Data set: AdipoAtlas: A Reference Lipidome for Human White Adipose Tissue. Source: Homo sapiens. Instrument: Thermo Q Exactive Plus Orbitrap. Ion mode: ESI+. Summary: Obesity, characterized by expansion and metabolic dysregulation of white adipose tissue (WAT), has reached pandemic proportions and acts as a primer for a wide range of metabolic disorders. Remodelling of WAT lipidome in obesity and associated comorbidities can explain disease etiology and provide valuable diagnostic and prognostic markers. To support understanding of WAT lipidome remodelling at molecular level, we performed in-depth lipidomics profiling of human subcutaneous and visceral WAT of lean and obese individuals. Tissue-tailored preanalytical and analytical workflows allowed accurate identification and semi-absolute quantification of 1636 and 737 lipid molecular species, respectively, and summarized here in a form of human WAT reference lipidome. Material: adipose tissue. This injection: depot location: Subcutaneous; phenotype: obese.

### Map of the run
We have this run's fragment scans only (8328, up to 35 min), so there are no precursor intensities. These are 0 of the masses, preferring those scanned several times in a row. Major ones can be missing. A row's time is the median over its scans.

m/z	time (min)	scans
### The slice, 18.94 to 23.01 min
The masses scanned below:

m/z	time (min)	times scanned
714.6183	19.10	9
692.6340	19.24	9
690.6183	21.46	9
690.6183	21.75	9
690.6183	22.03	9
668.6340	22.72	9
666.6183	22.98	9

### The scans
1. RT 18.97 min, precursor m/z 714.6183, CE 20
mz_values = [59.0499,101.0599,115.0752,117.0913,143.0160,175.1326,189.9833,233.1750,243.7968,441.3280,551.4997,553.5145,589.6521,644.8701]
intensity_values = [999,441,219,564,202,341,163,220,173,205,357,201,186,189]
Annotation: Tentative composition C47H81NNaO2+. This ion alone may not settle the call.
Annotated peaks:
- 59.0499 C3H7O+
- 101.0599 C5H9O2+
- 115.0752 C6H11O2+
- 117.0913 C6H13O2+

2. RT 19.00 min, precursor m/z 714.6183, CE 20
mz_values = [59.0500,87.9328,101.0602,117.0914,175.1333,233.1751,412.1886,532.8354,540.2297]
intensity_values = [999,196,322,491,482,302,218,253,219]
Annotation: Tentative composition C47H81NNaO2+. This ion alone may not settle the call.
Annotated peaks:
- 59.0500 C3H7O+
- 101.0602 C5H9O2+
- 117.0914 C6H13O2+

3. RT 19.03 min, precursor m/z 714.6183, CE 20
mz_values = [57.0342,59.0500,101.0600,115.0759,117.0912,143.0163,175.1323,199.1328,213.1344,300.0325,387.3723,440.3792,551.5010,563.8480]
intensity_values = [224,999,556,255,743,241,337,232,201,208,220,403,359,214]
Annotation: Tentative composition C47H81NNaO2+. This ion alone may not settle the call.
Annotated peaks:
- 57.0342 C3H5O+
- 59.0500 C3H7O+
- 101.0600 C5H9O2+
- 115.0759 C6H11O2+
- 117.0912 C6H13O2+

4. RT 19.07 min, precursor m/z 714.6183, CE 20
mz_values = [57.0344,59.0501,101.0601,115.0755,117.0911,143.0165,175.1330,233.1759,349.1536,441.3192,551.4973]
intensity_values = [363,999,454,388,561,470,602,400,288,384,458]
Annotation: Tentative composition C47H81NNaO2+. This ion alone may not settle the call.
Annotated peaks:
- 57.0344 C3H5O+
- 59.0501 C3H7O+
- 101.0601 C5H9O2+
- 115.0755 C6H11O2+
- 117.0911 C6H13O2+

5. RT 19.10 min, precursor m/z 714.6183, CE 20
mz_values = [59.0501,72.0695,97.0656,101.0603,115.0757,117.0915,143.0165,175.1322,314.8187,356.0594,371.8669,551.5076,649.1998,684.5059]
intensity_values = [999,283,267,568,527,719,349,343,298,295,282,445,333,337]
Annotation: Tentative composition C47H81NNaO2+. This ion alone may not settle the call.
Annotated peaks:
- 59.0501 C3H7O+
- 97.0656 C6H9O+
- 101.0603 C5H9O2+
- 115.0757 C6H11O2+
- 117.0915 C6H13O2+

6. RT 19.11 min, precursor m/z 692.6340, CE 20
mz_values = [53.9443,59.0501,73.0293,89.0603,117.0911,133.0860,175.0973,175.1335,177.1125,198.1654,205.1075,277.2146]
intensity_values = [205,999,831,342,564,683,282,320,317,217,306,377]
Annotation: Tentative composition C47H82NO2+.
Annotated peaks:
- 59.0501 C3H7O+
- 73.0293 C3H5O2+
- 117.0911 C6H13O2+
- 277.2146 C18H29O2+
Candidates for C47H78O2 [M+NH4]+, with the chance of each:
- CCCCCC=CCC=CCC=CCCCCC(=O)OC1CCC2(C)C(=CCC3C2CCC2(C)C(C(C)CCC(CC)C(C)C)CCC32)C1, p=0.06
- CCCCCC=CCC=CCC=CCC=CCCCC(=O)OC1CCC2(C)C(CCC3C2CCC2(C)C(C(C)CCCC(C)C)CCC32)C1, p=0.05
- not listed, p=0.89

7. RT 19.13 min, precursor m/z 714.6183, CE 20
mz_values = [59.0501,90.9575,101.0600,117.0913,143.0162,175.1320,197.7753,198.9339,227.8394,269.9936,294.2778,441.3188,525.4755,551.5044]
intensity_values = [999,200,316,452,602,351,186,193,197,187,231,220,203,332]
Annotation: Tentative composition C47H81NNaO2+. This ion alone may not settle the call.
Annotated peaks:
- 59.0501 C3H7O+
- 101.0600 C5H9O2+
- 117.0913 C6H13O2+

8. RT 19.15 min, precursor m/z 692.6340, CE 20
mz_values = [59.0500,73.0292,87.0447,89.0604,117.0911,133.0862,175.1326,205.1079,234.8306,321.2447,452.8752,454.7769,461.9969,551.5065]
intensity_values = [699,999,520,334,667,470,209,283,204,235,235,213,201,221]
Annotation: Tentative composition C47H82NO2+.
Annotated peaks:
- 59.0500 C3H7O+
- 73.0292 C3H5O2+
- 87.0447 C4H7O2+
- 117.0911 C6H13O2+

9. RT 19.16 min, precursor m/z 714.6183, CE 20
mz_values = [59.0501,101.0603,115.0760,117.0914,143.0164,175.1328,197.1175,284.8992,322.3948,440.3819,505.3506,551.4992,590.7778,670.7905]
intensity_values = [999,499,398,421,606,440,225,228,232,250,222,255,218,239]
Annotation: Tentative composition C47H81NNaO2+. This ion alone may not settle the call.
Annotated peaks:
- 59.0501 C3H7O+
- 101.0603 C5H9O2+
- 115.0760 C6H11O2+
- 117.0914 C6H13O2+

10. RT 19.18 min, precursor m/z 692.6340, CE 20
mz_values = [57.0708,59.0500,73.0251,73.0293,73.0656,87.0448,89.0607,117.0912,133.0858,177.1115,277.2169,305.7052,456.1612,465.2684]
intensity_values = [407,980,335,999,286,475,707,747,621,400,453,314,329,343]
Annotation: Ion C47H82NO2+, likely [M+NH4]+ of C47H78O2; structure open. A better scan would help confirm this.
Annotated peaks:
- 57.0708 C4H9+
- 59.0500 C3H7O+
- 73.0293 C3H5O2+
- 73.0656 C4H9O+
- 87.0448 C4H7O2+
- 117.0912 C6H13O2+
- 277.2169 C18H29O2+
Candidates for C47H78O2 [M+NH4]+, with the chance of each:
- CCCCCC=CCC=CCC=CCC=CCCCC(=O)OC1CCC2(C)C(CCC3C2CCC2(C)C(C(C)CCCC(C)C)CCC32)C1, p=0.26
- CCCCCC=CCC=CCC=CCCCCC(=O)OC1CCC2(C)C(=CCC3C2CCC2(C)C(C(C)CCC(CC)C(C)C)CCC32)C1, p=0.04
- CCC=CCC=CCC=CCCCCCCCCC(=O)OC1CCC2(C)C(=CCC3C2CCC2(C)C(C(C)CCC(C)C(C)C)CCC32)C1, p=0.04
- not listed, p=0.66

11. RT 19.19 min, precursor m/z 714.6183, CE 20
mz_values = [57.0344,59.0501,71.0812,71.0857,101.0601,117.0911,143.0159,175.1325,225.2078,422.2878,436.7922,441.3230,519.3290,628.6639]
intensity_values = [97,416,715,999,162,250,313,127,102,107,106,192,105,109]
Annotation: Tentative composition C47H81NNaO2+. This ion alone may not settle the call.
Annotated peaks:
- 57.0344 C3H5O+
- 59.0501 C3H7O+
- 71.0857 C5H11+
- 101.0601 C5H9O2+
- 117.0911 C6H13O2+

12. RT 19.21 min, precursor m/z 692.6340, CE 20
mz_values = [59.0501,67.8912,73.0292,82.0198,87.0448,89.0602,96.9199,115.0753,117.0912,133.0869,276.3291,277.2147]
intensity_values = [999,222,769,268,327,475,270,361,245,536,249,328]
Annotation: Tentative composition C47H82NO2+.
Annotated peaks:
- 59.0501 C3H7O+
- 73.0292 C3H5O2+
- 87.0448 C4H7O2+
- 115.0753 C6H11O2+
- 117.0912 C6H13O2+
- 277.2147 C18H29O2+
Candidates for C47H78O2 [M+NH4]+, with the chance of each:
- CCCCCC=CCC=CCC=CCCCCC(=O)OC1CCC2(C)C(=CCC3C2CCC2(C)C(C(C)CCC(CC)C(C)C)CCC32)C1, p=0.06
- CCCCCC=CCC=CCC=CCC=CCCCC(=O)OC1CCC2(C)C(CCC3C2CCC2(C)C(C(C)CCCC(C)C)CCC32)C1, p=0.05
- not listed, p=0.89

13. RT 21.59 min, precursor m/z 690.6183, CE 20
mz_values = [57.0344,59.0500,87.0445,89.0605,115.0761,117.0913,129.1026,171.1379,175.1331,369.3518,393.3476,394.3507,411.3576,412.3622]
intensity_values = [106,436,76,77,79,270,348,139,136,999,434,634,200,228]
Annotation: Composition C47H80NO2+; not identified further.
Annotated peaks:
- 57.0344 C3H5O+
- 59.0500 C3H7O+
- 87.0445 C4H7O2+
- 115.0761 C6H11O2+
- 117.0913 C6H13O2+
- 171.1379 C10H19O2+
- 369.3518 C27H45+
- 394.3507 C28H44N+

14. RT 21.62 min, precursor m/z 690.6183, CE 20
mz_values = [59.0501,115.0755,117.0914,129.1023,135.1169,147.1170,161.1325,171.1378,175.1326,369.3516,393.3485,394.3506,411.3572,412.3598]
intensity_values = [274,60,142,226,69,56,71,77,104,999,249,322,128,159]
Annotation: Composition C47H80NO2+; not identified further. Likely class: Steroids and steroid derivatives.
Annotated peaks:
- 59.0501 C3H7O+
- 115.0755 C6H11O2+
- 117.0914 C6H13O2+
- 135.1169 C10H15+
- 147.1170 C11H15+
- 161.1325 C12H17+
- 171.1378 C10H19O2+
- 369.3516 C27H45+
- 393.3485 C29H45+
- 394.3506 C28H44N+
- 412.3598 C28H46NO+

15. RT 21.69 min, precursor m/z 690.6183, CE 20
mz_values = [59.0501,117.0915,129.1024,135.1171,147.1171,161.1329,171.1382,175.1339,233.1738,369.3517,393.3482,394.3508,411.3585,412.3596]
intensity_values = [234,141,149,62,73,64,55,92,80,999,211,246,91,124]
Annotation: Composition C47H80NO2+; not identified further. Likely class: Steroids and steroid derivatives.
Annotated peaks:
- 59.0501 C3H7O+
- 117.0915 C6H13O2+
- 135.1171 C10H15+
- 147.1171 C11H15+
- 161.1329 C12H17+
- 171.1382 C10H19O2+
- 369.3517 C27H45+
- 393.3482 C29H45+
- 394.3508 C28H44N+
- 411.3585 C29H47O+
- 412.3596 C28H46NO+

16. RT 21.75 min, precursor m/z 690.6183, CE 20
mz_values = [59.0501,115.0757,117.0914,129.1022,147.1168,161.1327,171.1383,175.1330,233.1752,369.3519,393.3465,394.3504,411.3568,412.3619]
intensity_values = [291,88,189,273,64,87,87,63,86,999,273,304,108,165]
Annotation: Composition C47H80NO2+; not identified further.
Annotated peaks:
- 59.0501 C3H7O+
- 115.0757 C6H11O2+
- 117.0914 C6H13O2+
- 147.1168 C11H15+
- 161.1327 C12H17+
- 171.1383 C10H19O2+
- 369.3519 C27H45+
- 394.3504 C28H44N+

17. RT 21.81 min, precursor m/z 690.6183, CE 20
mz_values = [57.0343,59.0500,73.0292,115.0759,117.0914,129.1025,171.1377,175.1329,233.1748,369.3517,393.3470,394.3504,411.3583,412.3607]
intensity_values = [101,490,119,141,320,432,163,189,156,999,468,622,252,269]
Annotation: Composition C47H80NO2+; not identified further.
Annotated peaks:
- 57.0343 C3H5O+
- 59.0500 C3H7O+
- 73.0292 C3H5O2+
- 115.0759 C6H11O2+
- 117.0914 C6H13O2+
- 171.1377 C10H19O2+
- 369.3517 C27H45+
- 394.3504 C28H44N+
- 411.3583 C29H47O+
- 412.3607 C28H46NO+

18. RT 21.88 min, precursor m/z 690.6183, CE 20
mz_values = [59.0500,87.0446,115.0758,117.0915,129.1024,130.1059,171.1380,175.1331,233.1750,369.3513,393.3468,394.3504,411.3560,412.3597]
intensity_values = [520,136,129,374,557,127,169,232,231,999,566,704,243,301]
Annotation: Composition C47H80NO2+; not identified further.
Annotated peaks:
- 59.0500 C3H7O+
- 87.0446 C4H7O2+
- 115.0758 C6H11O2+
- 117.0915 C6H13O2+
- 171.1380 C10H19O2+
- 369.3513 C27H45+
- 394.3504 C28H44N+
- 412.3597 C28H46NO+

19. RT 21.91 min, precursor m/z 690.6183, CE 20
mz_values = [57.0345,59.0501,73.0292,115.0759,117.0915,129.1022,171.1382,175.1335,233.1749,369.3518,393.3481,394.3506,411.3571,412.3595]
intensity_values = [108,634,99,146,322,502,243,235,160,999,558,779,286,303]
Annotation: Composition C47H80NO2+; not identified further.
Annotated peaks:
- 57.0345 C3H5O+
- 59.0501 C3H7O+
- 73.0292 C3H5O2+
- 115.0759 C6H11O2+
- 117.0915 C6H13O2+
- 171.1382 C10H19O2+
- 369.3518 C27H45+
- 393.3481 C29H45+
- 394.3506 C28H44N+
- 412.3595 C28H46NO+

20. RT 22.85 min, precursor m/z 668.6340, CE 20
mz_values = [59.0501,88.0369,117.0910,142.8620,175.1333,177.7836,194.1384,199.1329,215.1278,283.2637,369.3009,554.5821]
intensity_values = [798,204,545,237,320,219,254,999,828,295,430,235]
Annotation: Tentative composition C45H82NO2+. A better scan would help confirm this. Some main peaks are unassigned, so the spectrum may be mixed.

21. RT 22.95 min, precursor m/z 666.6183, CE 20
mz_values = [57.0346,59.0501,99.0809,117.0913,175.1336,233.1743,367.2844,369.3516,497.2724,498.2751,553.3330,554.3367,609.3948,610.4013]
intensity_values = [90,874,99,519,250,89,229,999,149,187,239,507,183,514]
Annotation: Composition C45H80NO2+; not identified further. Likely class: Steroids and steroid derivatives.
Annotated peaks:
- 57.0346 C3H5O+
- 59.0501 C3H7O+
- 99.0809 C6H11O+
- 117.0913 C6H13O2+
- 369.3516 C27H45+

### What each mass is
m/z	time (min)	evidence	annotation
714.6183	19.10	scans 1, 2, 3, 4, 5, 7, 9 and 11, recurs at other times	tentatively C47H81NNaO2+ (perhaps background, or a peak's tail)
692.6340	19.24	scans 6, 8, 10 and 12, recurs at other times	probably C47H78O2 [M+NH4]+ (perhaps background, or a peak's tail)
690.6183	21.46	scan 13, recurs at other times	C47H80NO2+ (perhaps background, or a peak's tail)
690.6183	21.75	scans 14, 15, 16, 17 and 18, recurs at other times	C47H80NO2+ (perhaps background, or a peak's tail)
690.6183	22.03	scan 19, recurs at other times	C47H80NO2+ (perhaps background, or a peak's tail)
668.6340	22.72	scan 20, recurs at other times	tentatively C45H82NO2+ (the spectrum may be mixed) (perhaps background, or a peak's tail)
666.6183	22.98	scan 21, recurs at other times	C45H80NO2+ (perhaps background, or a peak's tail)